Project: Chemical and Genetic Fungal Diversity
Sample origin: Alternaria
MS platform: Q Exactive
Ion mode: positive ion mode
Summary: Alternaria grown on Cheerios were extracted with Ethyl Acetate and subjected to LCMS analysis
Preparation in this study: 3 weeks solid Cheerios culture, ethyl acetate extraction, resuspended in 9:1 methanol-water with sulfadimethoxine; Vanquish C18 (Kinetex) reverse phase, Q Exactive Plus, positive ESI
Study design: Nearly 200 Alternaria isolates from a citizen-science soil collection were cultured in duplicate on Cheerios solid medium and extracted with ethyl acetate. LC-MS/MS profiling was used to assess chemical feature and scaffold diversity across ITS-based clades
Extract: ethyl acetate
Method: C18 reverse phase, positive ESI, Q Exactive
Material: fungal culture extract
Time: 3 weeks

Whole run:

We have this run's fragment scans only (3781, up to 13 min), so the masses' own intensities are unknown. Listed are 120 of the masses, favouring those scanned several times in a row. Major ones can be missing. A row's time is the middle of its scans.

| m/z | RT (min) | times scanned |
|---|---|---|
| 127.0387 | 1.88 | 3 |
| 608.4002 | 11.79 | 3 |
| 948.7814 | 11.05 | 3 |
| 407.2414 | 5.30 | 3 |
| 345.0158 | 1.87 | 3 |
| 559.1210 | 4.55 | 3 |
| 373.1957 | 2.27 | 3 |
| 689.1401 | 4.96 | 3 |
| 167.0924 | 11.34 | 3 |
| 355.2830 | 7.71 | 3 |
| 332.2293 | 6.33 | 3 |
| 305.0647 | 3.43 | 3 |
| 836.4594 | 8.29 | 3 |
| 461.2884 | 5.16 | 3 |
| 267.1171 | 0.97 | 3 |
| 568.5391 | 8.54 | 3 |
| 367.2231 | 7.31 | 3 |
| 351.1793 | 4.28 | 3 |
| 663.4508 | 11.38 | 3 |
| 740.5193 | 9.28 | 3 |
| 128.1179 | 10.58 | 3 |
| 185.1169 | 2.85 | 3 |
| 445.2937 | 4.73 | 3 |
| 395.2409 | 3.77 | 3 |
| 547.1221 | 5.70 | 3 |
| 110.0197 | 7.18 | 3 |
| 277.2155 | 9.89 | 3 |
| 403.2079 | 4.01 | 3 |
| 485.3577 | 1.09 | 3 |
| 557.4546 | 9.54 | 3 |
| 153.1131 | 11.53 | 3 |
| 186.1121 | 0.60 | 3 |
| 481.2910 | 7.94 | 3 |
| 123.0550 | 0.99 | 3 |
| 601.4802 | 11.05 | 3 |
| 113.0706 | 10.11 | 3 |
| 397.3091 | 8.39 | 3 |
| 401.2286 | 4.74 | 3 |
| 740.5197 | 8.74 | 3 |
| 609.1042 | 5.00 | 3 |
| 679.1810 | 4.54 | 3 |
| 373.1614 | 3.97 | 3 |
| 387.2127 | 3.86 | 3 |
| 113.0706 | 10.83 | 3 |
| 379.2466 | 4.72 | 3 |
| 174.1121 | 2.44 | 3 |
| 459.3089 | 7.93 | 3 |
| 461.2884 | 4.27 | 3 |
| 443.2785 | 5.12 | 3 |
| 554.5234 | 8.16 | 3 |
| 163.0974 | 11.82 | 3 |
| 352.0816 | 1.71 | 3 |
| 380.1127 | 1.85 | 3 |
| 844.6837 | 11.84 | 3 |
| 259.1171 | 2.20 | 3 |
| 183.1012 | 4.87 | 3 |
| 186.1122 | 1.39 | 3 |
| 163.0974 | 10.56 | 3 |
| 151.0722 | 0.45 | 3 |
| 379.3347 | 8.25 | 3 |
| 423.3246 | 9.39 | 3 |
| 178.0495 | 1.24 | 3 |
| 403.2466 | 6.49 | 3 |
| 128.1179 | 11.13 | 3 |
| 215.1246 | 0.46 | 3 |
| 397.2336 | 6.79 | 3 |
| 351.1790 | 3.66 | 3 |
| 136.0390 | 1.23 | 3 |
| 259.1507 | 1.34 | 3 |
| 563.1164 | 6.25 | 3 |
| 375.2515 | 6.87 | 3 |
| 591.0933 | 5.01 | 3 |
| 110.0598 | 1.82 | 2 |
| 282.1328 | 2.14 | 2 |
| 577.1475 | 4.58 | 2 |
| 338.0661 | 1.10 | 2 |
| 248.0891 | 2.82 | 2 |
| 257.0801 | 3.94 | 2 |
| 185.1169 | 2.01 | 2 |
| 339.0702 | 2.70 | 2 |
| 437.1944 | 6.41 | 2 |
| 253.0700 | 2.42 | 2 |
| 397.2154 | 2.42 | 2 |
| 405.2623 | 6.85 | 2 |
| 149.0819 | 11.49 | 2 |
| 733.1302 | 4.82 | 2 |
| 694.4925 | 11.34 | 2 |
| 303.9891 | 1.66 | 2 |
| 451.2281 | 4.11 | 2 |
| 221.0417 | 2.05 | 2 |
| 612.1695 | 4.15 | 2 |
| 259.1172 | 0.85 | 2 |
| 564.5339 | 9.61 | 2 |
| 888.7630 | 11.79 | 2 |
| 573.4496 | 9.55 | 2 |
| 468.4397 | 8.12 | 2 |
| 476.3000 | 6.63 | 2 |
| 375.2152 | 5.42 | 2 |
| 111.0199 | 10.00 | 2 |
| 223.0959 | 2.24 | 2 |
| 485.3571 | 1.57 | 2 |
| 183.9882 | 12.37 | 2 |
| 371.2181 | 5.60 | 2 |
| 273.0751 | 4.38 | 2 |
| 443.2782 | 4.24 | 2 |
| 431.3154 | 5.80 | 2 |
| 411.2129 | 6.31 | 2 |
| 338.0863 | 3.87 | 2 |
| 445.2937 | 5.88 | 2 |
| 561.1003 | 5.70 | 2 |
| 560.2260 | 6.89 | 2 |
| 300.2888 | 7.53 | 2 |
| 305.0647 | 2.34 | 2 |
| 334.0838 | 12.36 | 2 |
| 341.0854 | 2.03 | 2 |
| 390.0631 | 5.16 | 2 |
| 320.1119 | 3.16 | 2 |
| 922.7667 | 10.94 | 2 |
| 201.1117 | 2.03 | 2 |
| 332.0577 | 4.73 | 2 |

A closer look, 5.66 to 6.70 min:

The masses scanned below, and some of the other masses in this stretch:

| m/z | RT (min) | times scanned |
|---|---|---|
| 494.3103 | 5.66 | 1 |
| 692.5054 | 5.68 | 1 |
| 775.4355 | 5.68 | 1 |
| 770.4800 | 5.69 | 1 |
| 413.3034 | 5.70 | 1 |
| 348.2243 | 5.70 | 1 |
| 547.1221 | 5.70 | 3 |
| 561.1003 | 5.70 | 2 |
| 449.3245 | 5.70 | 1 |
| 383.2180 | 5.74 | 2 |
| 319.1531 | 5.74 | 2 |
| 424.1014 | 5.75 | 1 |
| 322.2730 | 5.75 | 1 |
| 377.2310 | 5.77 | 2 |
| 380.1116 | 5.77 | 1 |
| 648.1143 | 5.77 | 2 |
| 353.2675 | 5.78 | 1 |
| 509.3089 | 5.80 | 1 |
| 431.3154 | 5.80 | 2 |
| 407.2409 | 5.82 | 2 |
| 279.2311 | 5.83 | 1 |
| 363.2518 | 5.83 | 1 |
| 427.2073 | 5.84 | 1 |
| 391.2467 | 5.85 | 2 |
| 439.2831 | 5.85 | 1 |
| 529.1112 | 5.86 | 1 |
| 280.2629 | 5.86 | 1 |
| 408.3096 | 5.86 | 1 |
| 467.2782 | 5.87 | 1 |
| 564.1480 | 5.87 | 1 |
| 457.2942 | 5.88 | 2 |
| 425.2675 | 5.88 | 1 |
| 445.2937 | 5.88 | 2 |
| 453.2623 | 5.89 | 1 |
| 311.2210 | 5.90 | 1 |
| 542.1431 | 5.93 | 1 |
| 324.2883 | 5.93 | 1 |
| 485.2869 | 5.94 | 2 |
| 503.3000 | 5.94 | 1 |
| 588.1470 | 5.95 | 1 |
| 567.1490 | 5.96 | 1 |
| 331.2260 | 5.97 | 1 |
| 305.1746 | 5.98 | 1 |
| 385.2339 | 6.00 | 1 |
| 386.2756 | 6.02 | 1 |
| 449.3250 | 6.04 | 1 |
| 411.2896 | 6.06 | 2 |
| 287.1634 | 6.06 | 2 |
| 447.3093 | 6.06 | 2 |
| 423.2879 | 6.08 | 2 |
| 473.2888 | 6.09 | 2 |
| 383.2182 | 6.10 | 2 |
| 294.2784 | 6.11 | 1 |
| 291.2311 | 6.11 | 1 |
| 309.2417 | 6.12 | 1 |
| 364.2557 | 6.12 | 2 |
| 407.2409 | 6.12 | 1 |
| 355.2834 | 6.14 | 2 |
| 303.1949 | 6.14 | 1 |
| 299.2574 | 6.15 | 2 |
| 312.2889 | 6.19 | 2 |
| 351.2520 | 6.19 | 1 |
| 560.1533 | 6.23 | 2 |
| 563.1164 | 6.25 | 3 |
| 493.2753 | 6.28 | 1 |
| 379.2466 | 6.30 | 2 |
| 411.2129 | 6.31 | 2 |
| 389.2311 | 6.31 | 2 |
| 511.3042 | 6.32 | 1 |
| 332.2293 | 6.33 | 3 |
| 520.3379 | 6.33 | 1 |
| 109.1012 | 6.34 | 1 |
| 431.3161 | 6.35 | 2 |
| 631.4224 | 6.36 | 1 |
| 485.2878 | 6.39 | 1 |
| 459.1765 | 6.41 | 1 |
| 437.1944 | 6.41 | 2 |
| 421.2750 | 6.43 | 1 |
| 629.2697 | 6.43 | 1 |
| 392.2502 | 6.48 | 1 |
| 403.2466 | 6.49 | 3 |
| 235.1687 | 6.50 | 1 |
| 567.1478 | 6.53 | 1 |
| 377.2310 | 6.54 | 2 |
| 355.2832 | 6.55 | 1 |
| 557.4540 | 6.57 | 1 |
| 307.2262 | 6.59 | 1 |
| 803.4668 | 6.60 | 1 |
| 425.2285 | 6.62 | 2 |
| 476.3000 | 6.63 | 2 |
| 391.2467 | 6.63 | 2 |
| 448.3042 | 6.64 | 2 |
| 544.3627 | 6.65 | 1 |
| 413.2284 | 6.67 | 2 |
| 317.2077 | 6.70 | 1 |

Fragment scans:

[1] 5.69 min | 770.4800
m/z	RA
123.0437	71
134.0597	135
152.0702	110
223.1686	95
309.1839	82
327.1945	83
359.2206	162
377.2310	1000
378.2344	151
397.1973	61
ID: Best ion formula, uncertain: C44H68NO10+. Another ion of the same compound would help confirm this.
Peak assignments: 377.2310 = C22H33O5+; 359.2206 = C22H31O4+; 327.1945 = C21H27O3+; 309.1839 = C21H25O2+; 223.1686 = C14H23O2+; 152.0702 = C8H10NO2+; 134.0597 = C8H8NO+; 123.0437 = C7H7O2+

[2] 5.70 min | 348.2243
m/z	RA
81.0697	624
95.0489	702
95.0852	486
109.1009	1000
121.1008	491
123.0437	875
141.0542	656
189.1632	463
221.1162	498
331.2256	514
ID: Best ion formula, uncertain: C21H31O4+. The selected precursor is its M+1 isotope peak.

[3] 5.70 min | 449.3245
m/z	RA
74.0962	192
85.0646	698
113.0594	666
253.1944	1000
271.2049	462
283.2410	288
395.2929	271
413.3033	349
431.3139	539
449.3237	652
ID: Best ion formula, uncertain: C27H45O5+.
Peak assignments: 449.3237 = C27H45O5+ (precursor); 431.3139 = C27H43O4+; 413.3033 = C27H41O3+; 395.2929 = C27H39O2+; 283.2410 = C21H31+; 271.2049 = C19H27O+; 113.0594 = C6H9O2+; 85.0646 = C5H9O+

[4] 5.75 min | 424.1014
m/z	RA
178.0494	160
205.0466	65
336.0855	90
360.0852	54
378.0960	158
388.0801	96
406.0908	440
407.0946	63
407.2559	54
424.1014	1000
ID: Ion C22H18NO8+, likely [M+H]+ of C22H17NO8; structure open.
Peak assignments: 424.1014 = C22H18NO8+ (precursor); 406.0908 = C22H16NO7+; 388.0801 = C22H14NO6+; 378.0960 = C21H16NO6+; 360.0852 = C21H14NO5+; 336.0855 = C19H14NO5+; 178.0494 = C9H8NO3+

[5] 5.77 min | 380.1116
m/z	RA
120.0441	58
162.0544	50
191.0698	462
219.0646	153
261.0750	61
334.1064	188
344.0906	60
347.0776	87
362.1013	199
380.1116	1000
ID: Ion C21H18NO6+, likely [M+H]+ of C21H17NO6; structure open.
Peak assignments: 380.1116 = C21H18NO6+ (precursor); 362.1013 = C21H16NO5+; 347.0776 = C20H13NO5+•; 344.0906 = C21H14NO4+; 334.1064 = C20H16NO4+; 261.0750 = C14H13O5+; 219.0646 = C12H11O4+; 191.0698 = C11H11O3+; 162.0544 = C9H8NO2+; 120.0441 = C7H6NO+

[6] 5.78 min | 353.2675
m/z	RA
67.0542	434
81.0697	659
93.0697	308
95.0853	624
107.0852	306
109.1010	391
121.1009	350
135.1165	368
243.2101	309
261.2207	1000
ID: The ion is C21H37O4+.
Peak assignments: 261.2207 = C18H29O+; 243.2101 = C18H27+; 135.1165 = C10H15+; 109.1010 = C8H13+; 107.0852 = C8H11+; 95.0853 = C7H11+; 93.0697 = C7H9+; 81.0697 = C6H9+; 67.0542 = C5H7+

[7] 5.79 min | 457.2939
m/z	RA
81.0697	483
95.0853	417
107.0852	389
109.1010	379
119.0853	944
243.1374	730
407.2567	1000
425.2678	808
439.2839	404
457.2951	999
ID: The ion is C28H41O5+.
Peak assignments: 457.2951 = C28H41O5+ (precursor); 439.2839 = C28H39O4+; 425.2678 = C27H37O4+; 407.2567 = C27H35O3+; 243.1374 = C16H19O2+; 119.0853 = C9H11+; 109.1010 = C8H13+; 107.0852 = C8H11+; 95.0853 = C7H11+; 81.0697 = C6H9+

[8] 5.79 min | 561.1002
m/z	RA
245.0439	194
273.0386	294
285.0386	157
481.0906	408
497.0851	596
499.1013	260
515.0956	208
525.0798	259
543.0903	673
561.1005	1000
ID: Ion C29H21O12+, likely [M+H]+ of C29H20O12; structure open.
Ranked candidates for C29H20O12 [M+H]+: Alternarlactone B, COc1cc(O)c2c(c1)C1=CC(=O)C3(O)Oc4c(O)cc5oc(=O)c6c(O)cc(OC)cc6c5c4C3C1(C)OC2=O, p=0.13; Verrulactone E, COc1cc(O)c2c(c1)C1=CC(=O)C3(O)c4c(OC)cc(O)c5c(=O)oc6cc(O)c(O)c(c6c45)C3C1(C)OC2=O, p=0.10; other, p=0.77
Peak assignments: 561.1005 = C29H21O12+ (precursor); 543.0903 = C29H19O11+; 525.0798 = C29H17O10+; 515.0956 = C28H19O10+; 499.1013 = C28H19O9+; 497.0851 = C28H17O9+; 481.0906 = C28H17O8+; 285.0386 = C15H9O6+; 273.0386 = C14H9O6+; 245.0439 = C13H9O5+

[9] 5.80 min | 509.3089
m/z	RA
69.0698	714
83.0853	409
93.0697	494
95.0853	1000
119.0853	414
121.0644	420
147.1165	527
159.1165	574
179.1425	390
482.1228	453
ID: The ion is C28H45O8+.
Peak assignments: 179.1425 = C12H19O+; 159.1165 = C12H15+; 147.1165 = C11H15+; 121.0644 = C8H9O+; 119.0853 = C9H11+; 95.0853 = C7H11+; 93.0697 = C7H9+; 83.0853 = C6H11+; 69.0698 = C5H9+

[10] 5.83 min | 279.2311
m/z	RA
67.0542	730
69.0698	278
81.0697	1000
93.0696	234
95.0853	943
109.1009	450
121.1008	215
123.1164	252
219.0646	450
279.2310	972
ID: The ion is C18H31O2+.
Peak assignments: 279.2310 = C18H31O2+ (precursor); 123.1164 = C9H15+; 109.1009 = C8H13+; 95.0853 = C7H11+; 93.0696 = C7H9+; 81.0697 = C6H9+; 69.0698 = C5H9+; 67.0542 = C5H7+

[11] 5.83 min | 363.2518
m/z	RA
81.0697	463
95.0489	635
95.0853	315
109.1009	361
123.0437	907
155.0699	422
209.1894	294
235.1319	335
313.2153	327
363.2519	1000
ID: The ion is C22H35O4+.
Peak assignments: 363.2519 = C22H35O4+ (precursor); 313.2153 = C21H29O2+; 235.1319 = C14H19O3+; 209.1894 = C14H25O+; 155.0699 = C8H11O3+; 123.0437 = C7H7O2+; 109.1009 = C8H13+; 95.0853 = C7H11+; 95.0489 = C6H7O+; 81.0697 = C6H9+

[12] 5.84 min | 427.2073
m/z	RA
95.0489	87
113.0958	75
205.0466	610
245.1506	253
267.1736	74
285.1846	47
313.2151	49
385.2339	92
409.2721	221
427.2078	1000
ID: Ion C23H32NaO6+, likely [M+Na]+ of C23H32O6; structure open.
Peak assignments: 427.2078 = C23H32NaO6+ (precursor); 313.2151 = C21H29O2+; 285.1846 = C19H25O2+; 267.1736 = C19H23O+; 245.1506 = C14H22NaO2+; 205.0466 = C9H10NaO4+; 113.0958 = C7H13O+; 95.0489 = C6H7O+

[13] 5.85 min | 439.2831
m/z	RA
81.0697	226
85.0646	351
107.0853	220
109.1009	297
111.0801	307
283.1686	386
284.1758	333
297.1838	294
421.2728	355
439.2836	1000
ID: The ion is C28H39O4+. Class: Steroids and steroid derivatives.
Peak assignments: 439.2836 = C28H39O4+ (precursor); 421.2728 = C28H37O3+; 297.1838 = C20H25O2+; 284.1758 = C19H24O2+•; 283.1686 = C19H23O2+; 111.0801 = C7H11O+; 109.1009 = C8H13+; 107.0853 = C8H11+; 85.0646 = C5H9O+; 81.0697 = C6H9+

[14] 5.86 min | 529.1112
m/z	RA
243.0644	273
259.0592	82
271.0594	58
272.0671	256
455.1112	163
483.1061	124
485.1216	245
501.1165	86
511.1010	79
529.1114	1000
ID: The ion is C29H21O10+.
Peak assignments: 529.1114 = C29H21O10+ (precursor); 511.1010 = C29H19O9+; 501.1165 = C28H21O9+; 485.1216 = C28H21O8+; 483.1061 = C28H19O8+; 455.1112 = C27H19O7+; 272.0671 = C15H12O5+•; 271.0594 = C15H11O5+; 259.0592 = C14H11O5+; 243.0644 = C14H11O4+

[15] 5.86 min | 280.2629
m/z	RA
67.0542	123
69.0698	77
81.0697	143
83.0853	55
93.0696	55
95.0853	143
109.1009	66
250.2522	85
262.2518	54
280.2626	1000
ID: The ion is C18H34NO+.
Peak assignments: 280.2626 = C18H34NO+ (precursor); 262.2518 = C18H32N+; 250.2522 = C17H32N+; 109.1009 = C8H13+; 95.0853 = C7H11+; 93.0696 = C7H9+; 83.0853 = C6H11+; 81.0697 = C6H9+; 69.0698 = C5H9+; 67.0542 = C5H7+

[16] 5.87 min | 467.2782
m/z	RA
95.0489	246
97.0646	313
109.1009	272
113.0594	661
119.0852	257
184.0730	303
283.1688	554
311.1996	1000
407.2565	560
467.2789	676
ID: Precursor ion composition C29H39O5+; no structure assigned.
Peak assignments: 467.2789 = C29H39O5+ (precursor); 407.2565 = C27H35O3+; 311.1996 = C21H27O2+; 283.1688 = C19H23O2+; 119.0852 = C9H11+; 113.0594 = C6H9O2+; 109.1009 = C8H13+; 97.0646 = C6H9O+; 95.0489 = C6H7O+

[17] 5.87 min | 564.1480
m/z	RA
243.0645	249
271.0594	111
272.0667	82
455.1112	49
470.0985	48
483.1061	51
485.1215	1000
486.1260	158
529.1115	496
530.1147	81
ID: Ion C29H26NO11+, likely [M+NH4]+ of C29H22O11; structure open.
Peak assignments: 529.1115 = C29H21O10+; 485.1215 = C28H21O8+; 483.1061 = C28H19O8+; 455.1112 = C27H19O7+; 271.0594 = C15H11O5+; 243.0645 = C14H11O4+

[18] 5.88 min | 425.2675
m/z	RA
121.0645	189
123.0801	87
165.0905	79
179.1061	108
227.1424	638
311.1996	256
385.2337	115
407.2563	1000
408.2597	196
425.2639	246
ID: The ion is C27H37O4+.
Peak assignments: 425.2639 = C27H37O4+ (precursor); 407.2563 = C27H35O3+; 311.1996 = C21H27O2+; 227.1424 = C16H19O+; 179.1061 = C11H15O2+; 165.0905 = C10H13O2+; 123.0801 = C8H11O+; 121.0645 = C8H9O+

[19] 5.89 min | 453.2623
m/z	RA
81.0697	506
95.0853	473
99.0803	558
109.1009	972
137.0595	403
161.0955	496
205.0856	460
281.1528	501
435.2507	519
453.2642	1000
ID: The ion is C28H37O5+.
Peak assignments: 453.2642 = C28H37O5+ (precursor); 435.2507 = C28H35O4+; 281.1528 = C19H21O2+; 205.0856 = C12H13O3+; 161.0955 = C11H13O+; 137.0595 = C8H9O2+; 109.1009 = C8H13+; 99.0803 = C6H11O+; 95.0853 = C7H11+; 81.0697 = C6H9+

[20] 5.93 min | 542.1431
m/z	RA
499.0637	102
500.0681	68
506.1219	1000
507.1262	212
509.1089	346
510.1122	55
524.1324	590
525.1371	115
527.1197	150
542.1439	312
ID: Ion C30H24NO9+, likely [M+H]+ of C30H23NO9; structure open.
Ranked candidates for C30H23NO9 [M+H]+: CC=CC=Cc1cc2cc3c(c(O)c2c(=O)[nH]1)C1(CC3)C(=O)c2c(O)c3c(c(O)c2C1O)C(=O)C=C(OC)C3=O, p=0.22; COC1=C(C(=O)O)C(C)C2(O)C3Nc4c(cc(O)c5c4C(=O)c4c(O)ccc(O)c4C5=O)C2C1c1ccccc13, p=0.06; other, p=0.72
Peak assignments: 542.1439 = C30H24NO9+ (precursor); 527.1197 = C29H21NO9+•; 524.1324 = C30H22NO8+; 509.1089 = C29H19NO8+•; 506.1219 = C30H20NO7+

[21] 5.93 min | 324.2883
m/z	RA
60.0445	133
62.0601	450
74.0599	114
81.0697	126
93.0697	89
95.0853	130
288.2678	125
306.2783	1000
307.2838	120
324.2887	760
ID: N-acylethanolamine; NAE 18:2; C20H37NO2; [M+H]+.
Peak assignments: 324.2887 = C20H38NO2+ (precursor); 306.2783 = C20H36NO+; 288.2678 = C20H34N+; 95.0853 = C7H11+; 93.0697 = C7H9+; 81.0697 = C6H9+; 74.0599 = C3H8NO+; 62.0601 = C2H8NO+; 60.0445 = C2H6NO+

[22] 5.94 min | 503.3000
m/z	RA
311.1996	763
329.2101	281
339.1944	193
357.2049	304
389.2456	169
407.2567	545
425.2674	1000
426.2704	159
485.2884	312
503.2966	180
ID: The ion is C29H43O7+.
Peak assignments: 503.2966 = C29H43O7+ (precursor); 485.2884 = C29H41O6+; 425.2674 = C27H37O4+; 407.2567 = C27H35O3+; 389.2456 = C27H33O2+; 357.2049 = C22H29O4+; 339.1944 = C22H27O3+; 329.2101 = C21H29O3+; 311.1996 = C21H27O2+

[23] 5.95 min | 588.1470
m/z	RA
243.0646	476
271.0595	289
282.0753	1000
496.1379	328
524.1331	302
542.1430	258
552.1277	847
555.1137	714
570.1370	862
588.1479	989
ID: Ion C31H26NO11+, likely [M+H]+ of C31H25NO11; structure open.
Peak assignments: 588.1479 = C31H26NO11+ (precursor); 570.1370 = C31H24NO10+; 555.1137 = C30H21NO10+•; 552.1277 = C31H22NO9+; 542.1430 = C30H24NO9+; 524.1331 = C30H22NO8+; 496.1379 = C29H22NO7+; 282.0753 = C16H12NO4+; 271.0595 = C15H11O5+; 243.0646 = C14H11O4+

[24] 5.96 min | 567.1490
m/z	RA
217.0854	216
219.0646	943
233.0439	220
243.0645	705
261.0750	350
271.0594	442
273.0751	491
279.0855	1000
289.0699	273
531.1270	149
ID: Ion C29H27O12+, likely [M+H]+ of C29H26O12; structure open.
Peak assignments: 531.1270 = C29H23O10+; 289.0699 = C15H13O6+; 279.0855 = C14H15O6+; 273.0751 = C15H13O5+; 271.0594 = C15H11O5+; 261.0750 = C14H13O5+; 243.0645 = C14H11O4+; 233.0439 = C12H9O5+; 219.0646 = C12H11O4+; 217.0854 = C13H13O3+

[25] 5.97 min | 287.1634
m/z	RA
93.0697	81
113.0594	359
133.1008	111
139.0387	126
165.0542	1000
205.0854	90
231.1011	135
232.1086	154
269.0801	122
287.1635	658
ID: The ion is C18H23O3+.
Peak assignments: 287.1635 = C18H23O3+ (precursor); 232.1086 = C14H16O3+•; 231.1011 = C14H15O3+; 205.0854 = C12H13O3+; 165.0542 = C9H9O3+; 139.0387 = C7H7O3+; 133.1008 = C10H13+; 113.0594 = C6H9O2+; 93.0697 = C7H9+

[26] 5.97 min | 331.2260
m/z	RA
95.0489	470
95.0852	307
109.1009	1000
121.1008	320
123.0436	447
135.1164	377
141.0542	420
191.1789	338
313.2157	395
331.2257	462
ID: The ion is C21H31O3+.
Peak assignments: 331.2257 = C21H31O3+ (precursor); 313.2157 = C21H29O2+; 191.1789 = C14H23+; 141.0542 = C7H9O3+; 135.1164 = C10H15+; 123.0436 = C7H7O2+; 109.1009 = C8H13+; 95.0852 = C7H11+; 95.0489 = C6H7O+

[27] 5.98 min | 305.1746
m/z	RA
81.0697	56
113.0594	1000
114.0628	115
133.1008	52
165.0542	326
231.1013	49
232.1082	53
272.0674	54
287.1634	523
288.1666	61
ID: Ion C18H25O4+, likely [M+H]+ of C18H24O4; structure open.
Ranked candidates for C18H24O4 [M+H]+: prosolanapyrone II, CC=CC=CCCCCC=Cc1cc(OC)c(CO)c(=O)o1, p=0.09; solanapyrone E, COc1cc(C2C(C)C=CC3CCCCC32)oc(=O)c1CO, p=0.09; other, p=0.82
Peak assignments: 287.1634 = C18H23O3+; 231.1013 = C14H15O3+; 165.0542 = C9H9O3+; 133.1008 = C10H13+; 113.0594 = C6H9O2+; 81.0697 = C6H9+

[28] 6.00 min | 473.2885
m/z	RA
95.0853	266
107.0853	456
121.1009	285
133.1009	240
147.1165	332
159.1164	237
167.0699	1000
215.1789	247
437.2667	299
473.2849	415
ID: The ion is C28H41O6+.
Peak assignments: 473.2849 = C28H41O6+ (precursor); 437.2667 = C28H37O4+; 215.1789 = C16H23+; 167.0699 = C9H11O3+; 159.1164 = C12H15+; 147.1165 = C11H15+; 133.1009 = C10H13+; 107.0853 = C8H11+; 95.0853 = C7H11+

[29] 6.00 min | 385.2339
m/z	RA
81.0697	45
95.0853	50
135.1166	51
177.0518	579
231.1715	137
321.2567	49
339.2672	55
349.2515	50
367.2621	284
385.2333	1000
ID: Ion C22H34NaO4+, likely [M+Na]+ of C22H34O4; structure open.
Peak assignments: 385.2333 = C22H34NaO4+ (precursor); 231.1715 = C14H24NaO+; 177.0518 = C8H10NaO3+; 135.1166 = C10H15+; 95.0853 = C7H11+; 81.0697 = C6H9+

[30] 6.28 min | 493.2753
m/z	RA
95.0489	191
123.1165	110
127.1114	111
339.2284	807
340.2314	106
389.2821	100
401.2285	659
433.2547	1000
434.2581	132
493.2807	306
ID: Ion C25H42NaO8+, likely [M+Na]+ of C25H42O8; structure open.
Peak assignments: 493.2807 = C25H42NaO8+ (precursor); 433.2547 = C23H38NaO6+; 401.2285 = C22H34NaO5+; 339.2284 = C21H32NaO2+; 127.1114 = C8H15O+; 123.1165 = C9H15+; 95.0489 = C6H7O+

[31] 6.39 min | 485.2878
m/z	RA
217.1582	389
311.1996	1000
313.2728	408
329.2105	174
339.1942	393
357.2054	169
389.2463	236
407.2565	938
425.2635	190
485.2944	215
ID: Best ion formula, uncertain: C29H41O6+.
Peak assignments: 407.2565 = C27H35O3+; 389.2463 = C27H33O2+; 357.2054 = C22H29O4+; 339.1942 = C22H27O3+; 329.2105 = C21H29O3+; 311.1996 = C21H27O2+; 217.1582 = C15H21O+

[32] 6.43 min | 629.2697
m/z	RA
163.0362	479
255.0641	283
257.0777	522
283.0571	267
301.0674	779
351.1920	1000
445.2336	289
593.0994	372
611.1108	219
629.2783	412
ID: Ion C35H42NaO9+, likely [M+Na]+ of C35H42O9; structure open.
Peak assignments: 445.2336 = C27H34NaO4+; 351.1920 = C21H28NaO3+; 301.0674 = C14H14NaO6+; 283.0571 = C14H12NaO5+; 257.0777 = C13H14NaO4+; 255.0641 = C15H11O4+; 163.0362 = C7H8NaO3+

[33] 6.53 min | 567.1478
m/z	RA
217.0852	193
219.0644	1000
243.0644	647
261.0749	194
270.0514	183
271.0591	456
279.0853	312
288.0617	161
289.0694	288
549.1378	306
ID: The ion is C29H27O12+.
Peak assignments: 549.1378 = C29H25O11+; 289.0694 = C15H13O6+; 288.0617 = C15H12O6+•; 279.0853 = C14H15O6+; 271.0591 = C15H11O5+; 270.0514 = C15H10O5+•; 261.0749 = C14H13O5+; 243.0644 = C14H11O4+; 219.0644 = C12H11O4+; 217.0852 = C13H13O3+

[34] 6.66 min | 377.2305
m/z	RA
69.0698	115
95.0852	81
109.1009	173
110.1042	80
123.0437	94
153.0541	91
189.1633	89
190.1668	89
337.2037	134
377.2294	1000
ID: Best ion formula, uncertain: C22H33O5+.
Peak assignments: 377.2294 = C22H33O5+ (precursor); 189.1633 = C14H21+; 153.0541 = C8H9O3+; 123.0437 = C7H7O2+; 109.1009 = C8H13+; 95.0852 = C7H11+; 69.0698 = C5H9+

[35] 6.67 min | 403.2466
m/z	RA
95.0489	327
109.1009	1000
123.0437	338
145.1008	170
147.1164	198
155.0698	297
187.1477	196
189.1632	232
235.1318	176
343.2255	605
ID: Ion C24H35O5+, likely [M+H]+ of C24H34O5; structure open.
Peak assignments: 343.2255 = C22H31O3+; 235.1318 = C14H19O3+; 189.1632 = C14H21+; 187.1477 = C14H19+; 155.0698 = C8H11O3+; 147.1164 = C11H15+; 145.1008 = C11H13+; 123.0437 = C7H7O2+; 109.1009 = C8H13+; 95.0489 = C6H7O+

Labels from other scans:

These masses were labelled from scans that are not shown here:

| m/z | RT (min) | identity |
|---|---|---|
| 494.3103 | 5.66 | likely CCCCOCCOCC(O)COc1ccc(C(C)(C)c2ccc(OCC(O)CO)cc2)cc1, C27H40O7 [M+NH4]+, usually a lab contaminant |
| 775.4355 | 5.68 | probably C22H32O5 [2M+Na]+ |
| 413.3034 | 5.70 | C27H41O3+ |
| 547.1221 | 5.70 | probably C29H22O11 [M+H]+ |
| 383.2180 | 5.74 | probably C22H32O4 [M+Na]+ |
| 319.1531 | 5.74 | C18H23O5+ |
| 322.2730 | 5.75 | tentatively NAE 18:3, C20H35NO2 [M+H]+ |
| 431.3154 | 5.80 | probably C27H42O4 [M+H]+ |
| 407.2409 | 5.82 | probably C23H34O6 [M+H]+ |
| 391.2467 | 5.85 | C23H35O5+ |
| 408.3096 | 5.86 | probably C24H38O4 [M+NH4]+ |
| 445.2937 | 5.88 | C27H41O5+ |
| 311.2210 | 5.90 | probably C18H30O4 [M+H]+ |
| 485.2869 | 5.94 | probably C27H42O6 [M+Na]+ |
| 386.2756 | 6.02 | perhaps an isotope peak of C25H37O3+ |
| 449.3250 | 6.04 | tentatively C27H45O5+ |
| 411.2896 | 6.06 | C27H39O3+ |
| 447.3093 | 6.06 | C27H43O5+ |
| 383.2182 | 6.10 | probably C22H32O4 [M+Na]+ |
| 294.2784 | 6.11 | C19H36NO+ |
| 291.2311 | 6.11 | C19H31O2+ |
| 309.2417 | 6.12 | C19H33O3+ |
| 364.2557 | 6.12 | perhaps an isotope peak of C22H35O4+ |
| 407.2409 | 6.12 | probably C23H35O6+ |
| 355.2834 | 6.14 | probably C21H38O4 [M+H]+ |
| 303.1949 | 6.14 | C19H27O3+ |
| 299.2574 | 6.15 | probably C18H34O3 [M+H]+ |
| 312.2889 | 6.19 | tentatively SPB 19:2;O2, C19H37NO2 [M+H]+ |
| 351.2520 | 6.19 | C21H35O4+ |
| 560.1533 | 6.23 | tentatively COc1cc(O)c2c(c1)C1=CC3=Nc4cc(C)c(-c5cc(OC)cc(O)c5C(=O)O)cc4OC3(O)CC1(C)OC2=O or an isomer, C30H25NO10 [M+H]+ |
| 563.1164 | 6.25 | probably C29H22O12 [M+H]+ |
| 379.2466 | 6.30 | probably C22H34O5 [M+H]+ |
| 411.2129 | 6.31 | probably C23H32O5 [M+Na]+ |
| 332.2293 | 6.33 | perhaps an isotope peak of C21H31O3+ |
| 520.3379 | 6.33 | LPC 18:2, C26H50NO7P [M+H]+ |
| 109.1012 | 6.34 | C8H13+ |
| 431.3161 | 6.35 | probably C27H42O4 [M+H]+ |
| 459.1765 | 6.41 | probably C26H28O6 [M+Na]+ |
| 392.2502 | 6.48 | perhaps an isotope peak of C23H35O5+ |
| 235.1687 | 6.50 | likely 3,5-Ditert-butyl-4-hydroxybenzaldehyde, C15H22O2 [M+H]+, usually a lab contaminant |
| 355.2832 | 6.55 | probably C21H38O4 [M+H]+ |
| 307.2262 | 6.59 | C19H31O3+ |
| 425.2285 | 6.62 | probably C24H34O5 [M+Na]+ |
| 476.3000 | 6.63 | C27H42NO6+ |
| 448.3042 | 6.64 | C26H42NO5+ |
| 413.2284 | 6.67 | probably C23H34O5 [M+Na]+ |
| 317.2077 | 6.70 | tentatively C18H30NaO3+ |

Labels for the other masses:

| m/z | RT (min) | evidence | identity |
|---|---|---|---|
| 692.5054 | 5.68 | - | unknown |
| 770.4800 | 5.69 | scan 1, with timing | probably [2M+NH4]+ of the molecule that gives 775.4355 (C22H32O5) |
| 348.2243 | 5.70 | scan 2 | perhaps an isotope peak of C21H31O4+ |
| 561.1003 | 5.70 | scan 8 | probably C29H20O12 [M+H]+ |
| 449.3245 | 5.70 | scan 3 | tentatively C27H45O5+ |
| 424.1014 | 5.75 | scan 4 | probably C22H17NO8 [M+H]+ |
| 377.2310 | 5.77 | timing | probably [M+H]+ of the molecule that gives 775.4355 (C22H32O5) |
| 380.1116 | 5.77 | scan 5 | probably C21H17NO6 [M+H]+ |
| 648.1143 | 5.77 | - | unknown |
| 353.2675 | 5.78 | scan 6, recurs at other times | C21H37O4+ (perhaps background, or a peak's tail) |
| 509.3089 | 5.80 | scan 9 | C28H45O8+ |
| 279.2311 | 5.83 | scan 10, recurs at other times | C18H31O2+ (perhaps background, or a peak's tail) |
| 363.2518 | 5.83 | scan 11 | C22H35O4+ |
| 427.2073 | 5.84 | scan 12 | probably C23H32O6 [M+Na]+ |
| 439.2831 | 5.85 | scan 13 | C28H39O4+ |
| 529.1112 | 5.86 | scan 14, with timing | probably [M+H-H2O]+ of the molecule that gives 564.1480 (C29H22O11) |
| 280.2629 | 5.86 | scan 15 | C18H34NO+ |
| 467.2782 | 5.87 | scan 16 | C29H39O5+ |
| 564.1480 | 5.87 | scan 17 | probably C29H22O11 [M+NH4]+ |
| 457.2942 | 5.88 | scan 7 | C28H41O5+ |
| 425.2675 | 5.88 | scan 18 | C27H37O4+ |
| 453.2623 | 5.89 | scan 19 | C28H37O5+ |
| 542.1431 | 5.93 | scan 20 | probably C30H23NO9 [M+H]+ |
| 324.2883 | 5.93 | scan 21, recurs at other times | NAE 18:2, C20H37NO2 [M+H]+ (perhaps background, or a peak's tail) |
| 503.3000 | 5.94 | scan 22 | C29H43O7+ |
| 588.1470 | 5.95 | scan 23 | probably C31H25NO11 [M+H]+ |
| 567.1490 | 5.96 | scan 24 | probably C29H26O12 [M+H]+ |
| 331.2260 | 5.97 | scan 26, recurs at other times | C21H31O3+ (perhaps background, or a peak's tail) |
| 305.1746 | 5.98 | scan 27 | probably C18H24O4 [M+H]+ |
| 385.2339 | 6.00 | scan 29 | probably C22H34O4 [M+Na]+ |
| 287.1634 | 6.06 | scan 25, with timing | probably [M+H-H2O]+ of the molecule that gives 305.1746 (C18H24O4) |
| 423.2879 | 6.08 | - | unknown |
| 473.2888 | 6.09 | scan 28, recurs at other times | C28H41O6+ (perhaps background, or a peak's tail) |
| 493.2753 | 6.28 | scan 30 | probably C25H42O8 [M+Na]+ |
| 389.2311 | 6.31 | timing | probably [M+H]+ of the molecule that gives 411.2129 (C23H32O5) |
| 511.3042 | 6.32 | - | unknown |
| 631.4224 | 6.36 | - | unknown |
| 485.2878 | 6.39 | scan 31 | tentatively C29H41O6+ |
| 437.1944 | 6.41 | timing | probably [M+H]+ of the molecule that gives 459.1765 (C26H28O6) |
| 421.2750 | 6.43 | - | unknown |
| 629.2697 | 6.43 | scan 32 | probably C35H42O9 [M+Na]+ |
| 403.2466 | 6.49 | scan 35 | probably C24H34O5 [M+H]+ |
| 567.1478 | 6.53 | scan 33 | C29H27O12+ |
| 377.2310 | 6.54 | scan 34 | tentatively C22H33O5+ |
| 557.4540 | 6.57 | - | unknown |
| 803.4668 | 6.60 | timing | probably [2M+Na]+ of the molecule that gives 413.2284 (C23H34O5) |
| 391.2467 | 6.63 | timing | probably [M+H]+ of the molecule that gives 413.2284 (C23H34O5) |
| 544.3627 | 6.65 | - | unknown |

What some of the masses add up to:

- At 5.68 min, 3 masses probably come from one molecule, C22H32O5: 775.4355 [2M+Na]+, 377.2310 [M+H]+ and 770.4800 [2M+NH4]+.
- At 5.87 min, 2 masses probably come from one molecule, C29H22O11: 564.1480 [M+NH4]+ and 529.1112 [M+H-H2O]+.
- At 5.98 min, 2 masses probably come from one molecule, C18H24O4: 305.1746 [M+H]+ and 287.1634 [M+H-H2O]+.
- At 6.31 min, 2 masses probably come from one molecule, C23H32O5: 411.2129 [M+Na]+ and 389.2311 [M+H]+.
- At 6.41 min, 2 masses probably come from one molecule, C26H28O6: 459.1765 [M+Na]+ and 437.1944 [M+H]+.
- At 6.67 min, 3 masses probably come from one molecule, C23H34O5: 413.2284 [M+Na]+, 391.2467 [M+H]+ and 803.4668 [2M+Na]+.